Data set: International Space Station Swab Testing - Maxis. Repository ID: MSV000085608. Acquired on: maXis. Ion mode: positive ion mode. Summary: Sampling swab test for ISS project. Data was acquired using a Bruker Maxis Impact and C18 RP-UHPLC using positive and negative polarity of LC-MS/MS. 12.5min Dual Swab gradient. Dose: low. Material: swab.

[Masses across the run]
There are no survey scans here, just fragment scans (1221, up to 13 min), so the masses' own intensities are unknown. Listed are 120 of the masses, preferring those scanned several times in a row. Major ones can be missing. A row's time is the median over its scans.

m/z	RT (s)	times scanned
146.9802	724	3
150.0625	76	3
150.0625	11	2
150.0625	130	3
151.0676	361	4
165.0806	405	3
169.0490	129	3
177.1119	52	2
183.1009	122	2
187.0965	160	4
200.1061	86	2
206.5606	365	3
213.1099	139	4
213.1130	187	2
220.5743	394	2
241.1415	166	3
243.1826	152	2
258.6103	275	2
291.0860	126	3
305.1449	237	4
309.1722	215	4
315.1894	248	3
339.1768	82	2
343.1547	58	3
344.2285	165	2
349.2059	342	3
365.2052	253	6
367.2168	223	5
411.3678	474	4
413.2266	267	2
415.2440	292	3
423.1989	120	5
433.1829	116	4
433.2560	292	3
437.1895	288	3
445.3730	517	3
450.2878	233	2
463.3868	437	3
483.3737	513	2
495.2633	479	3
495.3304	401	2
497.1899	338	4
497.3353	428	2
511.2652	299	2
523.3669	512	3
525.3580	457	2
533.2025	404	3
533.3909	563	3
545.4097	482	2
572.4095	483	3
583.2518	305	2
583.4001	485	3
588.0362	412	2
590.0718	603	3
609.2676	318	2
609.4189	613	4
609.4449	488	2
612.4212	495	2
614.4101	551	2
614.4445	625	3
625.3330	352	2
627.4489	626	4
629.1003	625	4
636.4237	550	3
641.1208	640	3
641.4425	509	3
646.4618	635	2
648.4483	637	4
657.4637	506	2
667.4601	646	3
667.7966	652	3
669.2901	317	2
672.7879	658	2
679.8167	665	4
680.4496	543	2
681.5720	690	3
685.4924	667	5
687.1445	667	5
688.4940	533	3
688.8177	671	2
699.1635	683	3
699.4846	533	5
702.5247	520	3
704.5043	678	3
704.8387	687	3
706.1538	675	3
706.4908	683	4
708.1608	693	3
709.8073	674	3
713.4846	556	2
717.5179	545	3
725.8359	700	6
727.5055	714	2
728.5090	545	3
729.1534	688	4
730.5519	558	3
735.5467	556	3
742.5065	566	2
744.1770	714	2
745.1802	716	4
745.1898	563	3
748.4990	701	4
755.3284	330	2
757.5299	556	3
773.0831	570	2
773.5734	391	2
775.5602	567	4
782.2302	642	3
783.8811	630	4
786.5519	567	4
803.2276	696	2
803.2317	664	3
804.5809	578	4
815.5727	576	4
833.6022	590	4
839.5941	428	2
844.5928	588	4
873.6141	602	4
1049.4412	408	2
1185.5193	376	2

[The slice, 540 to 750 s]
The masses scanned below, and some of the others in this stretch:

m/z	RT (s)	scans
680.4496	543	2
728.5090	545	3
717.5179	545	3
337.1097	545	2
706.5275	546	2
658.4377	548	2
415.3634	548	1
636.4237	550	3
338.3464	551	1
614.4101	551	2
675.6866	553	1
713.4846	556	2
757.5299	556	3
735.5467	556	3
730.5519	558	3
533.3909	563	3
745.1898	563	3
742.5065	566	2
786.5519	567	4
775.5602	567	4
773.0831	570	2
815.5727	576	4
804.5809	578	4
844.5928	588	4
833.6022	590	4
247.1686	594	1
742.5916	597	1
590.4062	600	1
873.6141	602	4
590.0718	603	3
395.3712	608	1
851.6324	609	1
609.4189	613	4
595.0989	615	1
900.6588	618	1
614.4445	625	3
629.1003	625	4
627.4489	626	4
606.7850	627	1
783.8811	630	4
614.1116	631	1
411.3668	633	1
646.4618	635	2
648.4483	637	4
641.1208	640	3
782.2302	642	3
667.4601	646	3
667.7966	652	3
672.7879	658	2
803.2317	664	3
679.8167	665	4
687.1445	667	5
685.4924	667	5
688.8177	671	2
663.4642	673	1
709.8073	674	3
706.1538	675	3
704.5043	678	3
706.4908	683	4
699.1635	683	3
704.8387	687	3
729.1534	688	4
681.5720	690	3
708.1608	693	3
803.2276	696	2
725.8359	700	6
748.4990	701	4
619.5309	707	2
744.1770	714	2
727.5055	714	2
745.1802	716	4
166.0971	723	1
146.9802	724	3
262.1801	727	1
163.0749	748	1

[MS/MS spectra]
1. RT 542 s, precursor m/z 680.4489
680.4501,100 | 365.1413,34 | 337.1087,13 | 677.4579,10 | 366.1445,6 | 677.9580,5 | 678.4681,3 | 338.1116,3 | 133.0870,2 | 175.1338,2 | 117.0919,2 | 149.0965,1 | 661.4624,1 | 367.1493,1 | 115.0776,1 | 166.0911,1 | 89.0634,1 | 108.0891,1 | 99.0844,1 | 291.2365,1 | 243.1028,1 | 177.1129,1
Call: Candidate ion formulas, none certain: C34H67NO10P+ 0.14.

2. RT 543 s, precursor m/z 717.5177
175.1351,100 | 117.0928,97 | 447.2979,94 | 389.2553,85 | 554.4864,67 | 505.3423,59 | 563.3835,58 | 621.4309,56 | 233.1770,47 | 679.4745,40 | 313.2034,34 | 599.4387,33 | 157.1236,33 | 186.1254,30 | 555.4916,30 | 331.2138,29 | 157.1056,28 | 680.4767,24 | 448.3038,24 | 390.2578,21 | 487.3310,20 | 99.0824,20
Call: By mass alone: 99.0824 C6H11O+. Candidate ion formulas, none certain: C40H69N4O7+ 0.11.

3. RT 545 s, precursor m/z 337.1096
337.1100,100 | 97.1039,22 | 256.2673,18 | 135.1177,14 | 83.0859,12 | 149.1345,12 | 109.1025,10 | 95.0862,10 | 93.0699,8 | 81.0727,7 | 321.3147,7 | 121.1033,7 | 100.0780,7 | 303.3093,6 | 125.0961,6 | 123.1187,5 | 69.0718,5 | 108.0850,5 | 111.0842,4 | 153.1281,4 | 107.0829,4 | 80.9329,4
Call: By mass alone: 149.1345 C11H17+, 123.1187 C9H15+, 121.1033 C9H13+, 109.1025 C8H13+, 83.0859 C6H11+, 69.0718 C5H9+.

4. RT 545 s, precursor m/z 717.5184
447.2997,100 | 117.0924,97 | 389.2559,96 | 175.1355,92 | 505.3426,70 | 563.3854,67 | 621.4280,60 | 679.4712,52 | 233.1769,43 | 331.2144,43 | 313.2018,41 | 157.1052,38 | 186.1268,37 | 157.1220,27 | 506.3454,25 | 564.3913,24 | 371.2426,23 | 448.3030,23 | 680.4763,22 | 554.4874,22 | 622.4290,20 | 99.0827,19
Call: By mass alone: 99.0827 C6H11O+.

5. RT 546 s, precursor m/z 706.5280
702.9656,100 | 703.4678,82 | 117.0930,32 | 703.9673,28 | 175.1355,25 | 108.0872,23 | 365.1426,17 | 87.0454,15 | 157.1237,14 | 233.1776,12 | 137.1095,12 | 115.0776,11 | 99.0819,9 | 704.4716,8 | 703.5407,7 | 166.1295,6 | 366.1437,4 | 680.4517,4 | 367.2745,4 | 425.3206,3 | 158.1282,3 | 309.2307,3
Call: By mass alone: 137.1095 C8H13N2+, 117.0930 C6H13O2+, 115.0776 C6H11O2+, 87.0454 C4H7O2+.

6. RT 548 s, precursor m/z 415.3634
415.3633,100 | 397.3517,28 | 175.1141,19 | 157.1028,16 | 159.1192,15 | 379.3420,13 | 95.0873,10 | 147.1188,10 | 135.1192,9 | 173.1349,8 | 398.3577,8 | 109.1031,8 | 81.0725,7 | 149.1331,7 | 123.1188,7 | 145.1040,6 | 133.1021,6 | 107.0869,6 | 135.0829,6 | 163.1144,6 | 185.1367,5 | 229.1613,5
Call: Losses from the precursor: H2O to 397.3517, 2 H2O to 379.3420. By mass alone: 133.1021 C10H13+, 123.1188 C9H15+, 109.1031 C8H13+, 107.0869 C8H11+, 95.0873 C7H11+. Candidate ion formulas, none certain: C22H47N4O3+ 0.09.

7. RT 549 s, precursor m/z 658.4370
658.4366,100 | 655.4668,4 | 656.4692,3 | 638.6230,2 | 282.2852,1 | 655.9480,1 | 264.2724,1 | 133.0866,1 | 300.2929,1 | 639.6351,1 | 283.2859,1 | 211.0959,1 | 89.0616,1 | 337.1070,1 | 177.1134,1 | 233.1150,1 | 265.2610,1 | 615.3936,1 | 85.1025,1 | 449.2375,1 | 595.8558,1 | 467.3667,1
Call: By mass alone: 89.0616 C4H9O2+, 85.1025 C6H13+. Commonly read as 89.0616 (polyethylene glycol unit), though other structures fit.

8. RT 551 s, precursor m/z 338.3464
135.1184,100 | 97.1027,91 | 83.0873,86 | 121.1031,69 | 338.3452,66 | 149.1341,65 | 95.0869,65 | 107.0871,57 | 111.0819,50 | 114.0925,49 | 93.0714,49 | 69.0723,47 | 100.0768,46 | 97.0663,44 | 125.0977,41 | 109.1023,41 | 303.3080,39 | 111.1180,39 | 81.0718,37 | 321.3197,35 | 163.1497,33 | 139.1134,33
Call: Tentatively the lipid FA 22:1 amide (C22H43NO, [M+H]+).
Fragment ions: 81.0718: C6H9+; 83.0873: C6H11+; 93.0714: C7H9+; 95.0869: C7H11+; 97.0663: C6H9O+; 97.1027: C7H13+; 100.0768: C5H10NO+; 107.0871: C8H11+; 109.1023: C8H13+; 111.0819: C7H11O+; 111.1180: C8H15+; 114.0925: C6H12NO+; 121.1031: C9H13+; 125.0977: C8H13O+; 135.1184: C10H15+; 139.1134: C9H15O+; 149.1341: C11H17+; 163.1497: C12H19+; 303.3080: C22H39+ (loss of H2O + NH3); 321.3197: C22H41O+ (loss of NH3); 338.3452: C22H44NO+ precursor

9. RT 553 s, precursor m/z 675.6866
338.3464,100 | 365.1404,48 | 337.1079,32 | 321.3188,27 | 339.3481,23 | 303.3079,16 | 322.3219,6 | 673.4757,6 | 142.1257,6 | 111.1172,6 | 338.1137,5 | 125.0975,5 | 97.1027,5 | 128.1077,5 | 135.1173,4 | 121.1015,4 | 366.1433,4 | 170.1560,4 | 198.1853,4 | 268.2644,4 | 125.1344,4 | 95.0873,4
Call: Appears at about the same time as scan 8, and together they fit one molecule, C22H43NO, as [M+H]+ there and [2M+H]+ here. That would make the ion C44H87N2O2+.
Fragment ions: 97.1027: C7H13+; 111.1172: C8H15+; 121.1015: C9H13+; 125.0975: C8H13O+; 128.1077: C7H14NO+; 135.1173: C10H15+; 303.3079: C22H39+; 321.3188: C22H41O+; 338.3464: C22H44NO+

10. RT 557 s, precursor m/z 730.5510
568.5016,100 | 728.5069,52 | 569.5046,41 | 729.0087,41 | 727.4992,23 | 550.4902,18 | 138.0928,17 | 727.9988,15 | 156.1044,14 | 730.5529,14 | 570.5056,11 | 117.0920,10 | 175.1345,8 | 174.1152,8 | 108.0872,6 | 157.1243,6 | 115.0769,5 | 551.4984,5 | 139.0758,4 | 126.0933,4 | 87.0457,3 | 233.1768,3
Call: Losses from the precursor: C6H10O5 to 568.5016, C6H12O6 to 550.4902.

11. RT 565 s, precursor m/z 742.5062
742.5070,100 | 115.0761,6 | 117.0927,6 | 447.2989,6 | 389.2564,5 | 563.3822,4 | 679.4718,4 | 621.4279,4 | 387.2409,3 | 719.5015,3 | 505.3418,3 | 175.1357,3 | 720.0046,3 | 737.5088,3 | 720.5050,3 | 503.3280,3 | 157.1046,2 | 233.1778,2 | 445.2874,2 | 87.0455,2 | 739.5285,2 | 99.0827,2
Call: By mass alone: 99.0827 C6H11O+, 87.0455 C4H7O2+.

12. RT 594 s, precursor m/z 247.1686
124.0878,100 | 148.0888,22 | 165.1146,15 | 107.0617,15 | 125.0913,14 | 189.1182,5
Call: Ion formula probably C12H19N6+.
Fragment ions: 107.0617: C6H7N2+; 124.0878: C6H10N3+; 148.0888: C8H10N3+ (loss of C4H9N3); 165.1146: C8H13N4+ (loss of C4H6N2)

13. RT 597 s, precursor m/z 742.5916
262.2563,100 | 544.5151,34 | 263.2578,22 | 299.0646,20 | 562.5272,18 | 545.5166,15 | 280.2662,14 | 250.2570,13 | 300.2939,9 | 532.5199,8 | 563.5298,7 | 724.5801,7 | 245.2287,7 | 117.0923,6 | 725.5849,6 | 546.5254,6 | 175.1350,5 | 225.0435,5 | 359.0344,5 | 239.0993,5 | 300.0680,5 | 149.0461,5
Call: Ion C42H80NO9+, likely [M+H]+ of C42H79NO9; structure open. Likely class: Sphingolipids.
Fragment ions: 117.0923: C6H13O2+; 149.0461: C5H9O5+; 175.1350: C9H19O3+; 245.2287: C18H29+; 262.2563: C18H32N+; 280.2662: C18H34NO+; 300.2939: C18H38NO2+; 544.5151: C36H66NO2+; 546.5254: C36H68NO2+; 562.5272: C36H68NO3+; 724.5801: C42H78NO8+ (loss of H2O)

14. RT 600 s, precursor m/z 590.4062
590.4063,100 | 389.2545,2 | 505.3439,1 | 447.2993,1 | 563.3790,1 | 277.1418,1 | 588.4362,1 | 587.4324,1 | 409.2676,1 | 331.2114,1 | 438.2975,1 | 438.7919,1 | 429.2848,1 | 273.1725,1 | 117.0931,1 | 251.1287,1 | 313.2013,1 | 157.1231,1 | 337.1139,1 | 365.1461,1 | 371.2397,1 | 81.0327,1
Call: By mass alone: 117.0931 C6H13O2+. Candidate ion formulas, none certain: C34H56NO7+ 0.29.

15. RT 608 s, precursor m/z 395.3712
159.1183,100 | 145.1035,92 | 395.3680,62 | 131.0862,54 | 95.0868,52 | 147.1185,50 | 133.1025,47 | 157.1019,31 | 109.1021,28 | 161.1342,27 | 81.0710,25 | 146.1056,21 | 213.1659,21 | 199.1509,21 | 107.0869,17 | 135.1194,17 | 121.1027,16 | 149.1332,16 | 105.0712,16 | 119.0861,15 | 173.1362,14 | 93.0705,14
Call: By mass alone: 121.1027 C9H13+, 109.1021 C8H13+, 107.0869 C8H11+, 95.0868 C7H11+, 81.0710 C6H9+. Candidate ion formulas, none certain: C29H47+ 0.16.

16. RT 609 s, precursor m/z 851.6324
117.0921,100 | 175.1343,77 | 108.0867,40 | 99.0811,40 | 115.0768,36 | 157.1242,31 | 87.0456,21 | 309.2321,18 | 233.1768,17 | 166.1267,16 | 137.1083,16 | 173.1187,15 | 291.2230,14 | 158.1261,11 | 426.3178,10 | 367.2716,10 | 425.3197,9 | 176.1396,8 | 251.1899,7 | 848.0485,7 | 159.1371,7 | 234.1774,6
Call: By mass alone: 137.1083 C8H13N2+, 87.0456 C4H7O2+.

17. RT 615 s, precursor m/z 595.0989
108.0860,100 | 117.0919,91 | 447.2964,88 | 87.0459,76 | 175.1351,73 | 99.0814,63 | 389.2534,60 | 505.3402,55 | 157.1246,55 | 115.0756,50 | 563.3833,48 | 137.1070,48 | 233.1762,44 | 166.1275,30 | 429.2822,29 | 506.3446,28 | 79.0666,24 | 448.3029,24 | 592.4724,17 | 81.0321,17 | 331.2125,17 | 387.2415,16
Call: By mass alone: 157.1246 C9H17O2+, 87.0459 C4H7O2+.

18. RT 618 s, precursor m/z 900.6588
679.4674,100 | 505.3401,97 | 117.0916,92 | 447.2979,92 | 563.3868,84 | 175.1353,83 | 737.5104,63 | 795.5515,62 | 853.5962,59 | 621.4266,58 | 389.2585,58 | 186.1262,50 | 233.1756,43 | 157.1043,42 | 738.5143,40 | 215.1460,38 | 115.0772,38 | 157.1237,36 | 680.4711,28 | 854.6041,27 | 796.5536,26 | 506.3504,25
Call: No confident match or formula.

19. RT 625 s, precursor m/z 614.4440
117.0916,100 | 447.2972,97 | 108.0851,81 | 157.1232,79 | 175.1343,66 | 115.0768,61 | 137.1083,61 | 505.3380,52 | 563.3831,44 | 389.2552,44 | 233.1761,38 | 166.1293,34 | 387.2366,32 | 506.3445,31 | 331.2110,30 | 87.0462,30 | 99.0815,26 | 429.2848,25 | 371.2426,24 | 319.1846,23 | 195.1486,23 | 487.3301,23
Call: By mass alone: 137.1083 C8H13N2+, 87.0462 C4H7O2+.

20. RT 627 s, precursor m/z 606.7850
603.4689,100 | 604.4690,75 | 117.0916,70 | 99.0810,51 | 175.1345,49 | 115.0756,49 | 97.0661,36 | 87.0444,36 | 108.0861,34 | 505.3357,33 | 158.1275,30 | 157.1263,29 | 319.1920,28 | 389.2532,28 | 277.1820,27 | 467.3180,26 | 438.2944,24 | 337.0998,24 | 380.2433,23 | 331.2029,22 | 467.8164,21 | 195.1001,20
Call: By mass alone: 158.1275 C7H16N3O+, 87.0444 C4H7O2+.

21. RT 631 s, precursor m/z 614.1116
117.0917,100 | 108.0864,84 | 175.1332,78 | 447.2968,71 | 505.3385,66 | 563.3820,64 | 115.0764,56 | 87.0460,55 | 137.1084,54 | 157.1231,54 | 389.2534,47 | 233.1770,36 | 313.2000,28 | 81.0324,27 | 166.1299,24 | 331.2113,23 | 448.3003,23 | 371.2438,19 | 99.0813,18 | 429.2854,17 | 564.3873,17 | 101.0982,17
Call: By mass alone: 137.1084 C8H13N2+, 101.0982 C6H13O+, 87.0460 C4H7O2+.

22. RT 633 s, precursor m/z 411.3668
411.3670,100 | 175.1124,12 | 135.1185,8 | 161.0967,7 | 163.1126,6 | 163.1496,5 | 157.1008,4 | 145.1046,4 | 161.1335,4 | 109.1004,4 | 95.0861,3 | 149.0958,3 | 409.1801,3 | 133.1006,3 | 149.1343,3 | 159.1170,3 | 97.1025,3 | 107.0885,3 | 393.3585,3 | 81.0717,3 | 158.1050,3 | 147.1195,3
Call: Losses from the precursor: H2O to 393.3585. Candidate ion formulas, none certain: C29H47O+ 0.53; C26H51OS+ 0.09. If C29H47O+: peaks explained: 175.1124 C12H15O+, 163.1496 C12H19+, 163.1126 C11H15O+, 161.1335 C12H17+, 161.0967 C11H13O+, 159.1170 C12H15+, 157.1008 C12H13+, 149.1343 C11H17+, 149.0958 C10H13O+, 135.1185 C10H15+, 133.1006 C10H13+, 109.1004 C8H13+, 97.1025 C7H13+, 95.0861 C7H11+, 81.0717 C6H9+.

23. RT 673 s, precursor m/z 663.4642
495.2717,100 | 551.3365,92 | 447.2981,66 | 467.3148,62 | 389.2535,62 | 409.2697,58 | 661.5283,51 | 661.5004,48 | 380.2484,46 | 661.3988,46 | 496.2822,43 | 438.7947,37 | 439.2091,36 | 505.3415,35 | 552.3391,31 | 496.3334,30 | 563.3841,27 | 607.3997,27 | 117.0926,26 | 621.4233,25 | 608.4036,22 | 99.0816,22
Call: Losses from the precursor: C3H6 to 621.4233, C4H8 to 607.3997.

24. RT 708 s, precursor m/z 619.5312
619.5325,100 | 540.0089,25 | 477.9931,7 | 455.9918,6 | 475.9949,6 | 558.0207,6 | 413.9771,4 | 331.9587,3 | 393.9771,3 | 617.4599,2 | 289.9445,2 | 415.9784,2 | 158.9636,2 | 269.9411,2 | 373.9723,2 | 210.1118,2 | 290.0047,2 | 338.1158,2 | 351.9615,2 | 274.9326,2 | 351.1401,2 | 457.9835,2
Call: Ion formula probably C39H71O5+.

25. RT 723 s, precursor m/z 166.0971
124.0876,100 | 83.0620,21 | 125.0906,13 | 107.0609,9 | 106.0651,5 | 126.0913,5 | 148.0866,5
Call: Ion C8H12N3O+, likely [M+H]+ of C8H11N3O; structure open. Likely class: Organonitrogen compounds.
Fragment ions: 83.0620: C4H7N2+ (loss of C4H5NO); 106.0651: C7H8N+ (loss of CH4N2O); 107.0609: C6H7N2+ (loss of C2H5NO); 124.0876: C6H10N3+ (loss of C2H2O); 148.0866: C8H10N3+ (loss of H2O)
Ranked candidates for C8H11N3O [M+H]+: N-(4,6-dimethylpyrimidin-2-yl)acetamide, CC(=O)Nc1nc(C)cc(C)n1 (5%); N-(2,5-dimethylpyrimidin-4-yl)acetamide, CC(=O)Nc1nc(C)ncc1C (in silico) (5%); not listed (90%)

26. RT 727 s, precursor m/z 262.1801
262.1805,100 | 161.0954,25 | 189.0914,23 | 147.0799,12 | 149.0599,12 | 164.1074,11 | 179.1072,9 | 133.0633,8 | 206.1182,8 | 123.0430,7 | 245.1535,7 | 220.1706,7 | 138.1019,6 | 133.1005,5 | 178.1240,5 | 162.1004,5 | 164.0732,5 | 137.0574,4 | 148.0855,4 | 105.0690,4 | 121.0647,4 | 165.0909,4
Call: The ion is C16H24NO2+.
Fragment ions: 105.0690: C8H9+; 121.0647: C8H9O+; 123.0430: C7H7O2+; 133.1005: C10H13+; 147.0799: C10H11O+; 149.0599: C9H9O2+; 161.0954: C11H13O+; 164.1074: C10H14NO+ (loss of C6H10O); 165.0909: C10H13O2+ (loss of C6H11N); 178.1240: C11H16NO+ (loss of C5H8O); 179.1072: C11H15O2+ (loss of C5H9N); 189.0914: C12H13O2+ (loss of C4H11N); 206.1182: C12H16NO2+ (loss of C4H8); 220.1706: C14H22NO+ (loss of C2H2O); 245.1535: C16H21O2+ (loss of NH3); 262.1805: C16H24NO2+ precursor

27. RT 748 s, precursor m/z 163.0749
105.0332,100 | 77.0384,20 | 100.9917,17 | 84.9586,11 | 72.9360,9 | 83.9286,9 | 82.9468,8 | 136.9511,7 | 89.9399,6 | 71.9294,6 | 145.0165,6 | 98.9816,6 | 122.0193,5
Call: Ion C10H11O2+, likely [M+H]+ of C10H10O2; structure open.
Fragment ions: 77.0384: C6H5+ (loss of C4H6O2); 105.0332: C7H5O+ (loss of C3H6O)
Ranked candidates for C10H10O2 [M+H]+: Benzoylacetone, CC(=O)CC(=O)c1ccccc1 (22%); Allyl benzoate, C=CCOC(=O)c1ccccc1 (6%); CC(O)=CC(=O)c1ccccc1 (3%); not listed (69%)

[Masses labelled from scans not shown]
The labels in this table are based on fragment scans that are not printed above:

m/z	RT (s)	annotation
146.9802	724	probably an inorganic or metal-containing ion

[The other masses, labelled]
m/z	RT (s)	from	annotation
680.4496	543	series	probably an ethoxylated polymer, in a series with steps of C2H4O
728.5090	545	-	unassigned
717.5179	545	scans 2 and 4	unassigned
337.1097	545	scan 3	unassigned
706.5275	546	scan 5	unassigned
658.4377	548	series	probably an ethoxylated polymer, in a series with steps of C2H4O
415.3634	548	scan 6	unassigned
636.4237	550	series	probably an ethoxylated polymer, in a series with steps of C2H4O
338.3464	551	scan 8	tentatively FA 22:1 amide, C22H43NO [M+H]+, usually a lab contaminant
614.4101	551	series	probably an ethoxylated polymer, in a series with steps of C2H4O
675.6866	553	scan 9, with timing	probably [2M+H]+ of the molecule that gives 338.3464 (tentatively FA 22:1 amide), usually a lab contaminant
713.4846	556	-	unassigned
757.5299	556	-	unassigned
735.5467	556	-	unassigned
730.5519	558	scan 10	unassigned
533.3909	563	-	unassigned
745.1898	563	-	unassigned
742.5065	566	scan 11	unassigned
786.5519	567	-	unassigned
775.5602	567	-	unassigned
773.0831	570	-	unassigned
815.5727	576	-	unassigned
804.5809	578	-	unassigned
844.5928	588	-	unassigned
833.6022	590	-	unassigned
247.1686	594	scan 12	tentatively C12H19N6+
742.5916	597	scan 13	probably C42H79NO9 [M+H]+
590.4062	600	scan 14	unassigned
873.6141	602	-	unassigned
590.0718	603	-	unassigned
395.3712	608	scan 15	unassigned
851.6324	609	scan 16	unassigned
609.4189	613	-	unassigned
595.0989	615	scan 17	unassigned
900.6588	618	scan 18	unassigned
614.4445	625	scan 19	unassigned
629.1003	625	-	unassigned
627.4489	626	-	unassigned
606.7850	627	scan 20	unassigned
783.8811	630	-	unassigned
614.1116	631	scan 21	unassigned
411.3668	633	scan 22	unassigned
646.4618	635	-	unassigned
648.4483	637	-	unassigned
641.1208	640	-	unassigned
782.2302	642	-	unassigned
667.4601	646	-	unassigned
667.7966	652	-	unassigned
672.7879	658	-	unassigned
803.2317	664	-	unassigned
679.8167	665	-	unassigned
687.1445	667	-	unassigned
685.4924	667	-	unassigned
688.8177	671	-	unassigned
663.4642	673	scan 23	unassigned
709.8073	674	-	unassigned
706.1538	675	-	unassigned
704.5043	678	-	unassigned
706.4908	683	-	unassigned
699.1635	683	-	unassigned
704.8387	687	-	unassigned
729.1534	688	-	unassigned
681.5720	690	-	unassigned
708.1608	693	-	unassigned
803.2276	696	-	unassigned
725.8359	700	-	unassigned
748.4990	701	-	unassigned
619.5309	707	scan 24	tentatively C39H71O5+
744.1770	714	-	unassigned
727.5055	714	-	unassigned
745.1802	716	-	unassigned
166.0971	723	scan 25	probably C8H11N3O [M+H]+
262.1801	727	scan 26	C16H24NO2+
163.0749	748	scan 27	probably C10H10O2 [M+H]+

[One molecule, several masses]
- At 551 s, 2 masses probably come from one molecule, tentatively FA 22:1 amide (C22H43NO), usually a lab contaminant: 338.3464 [M+H]+ and 675.6866 [2M+H]+.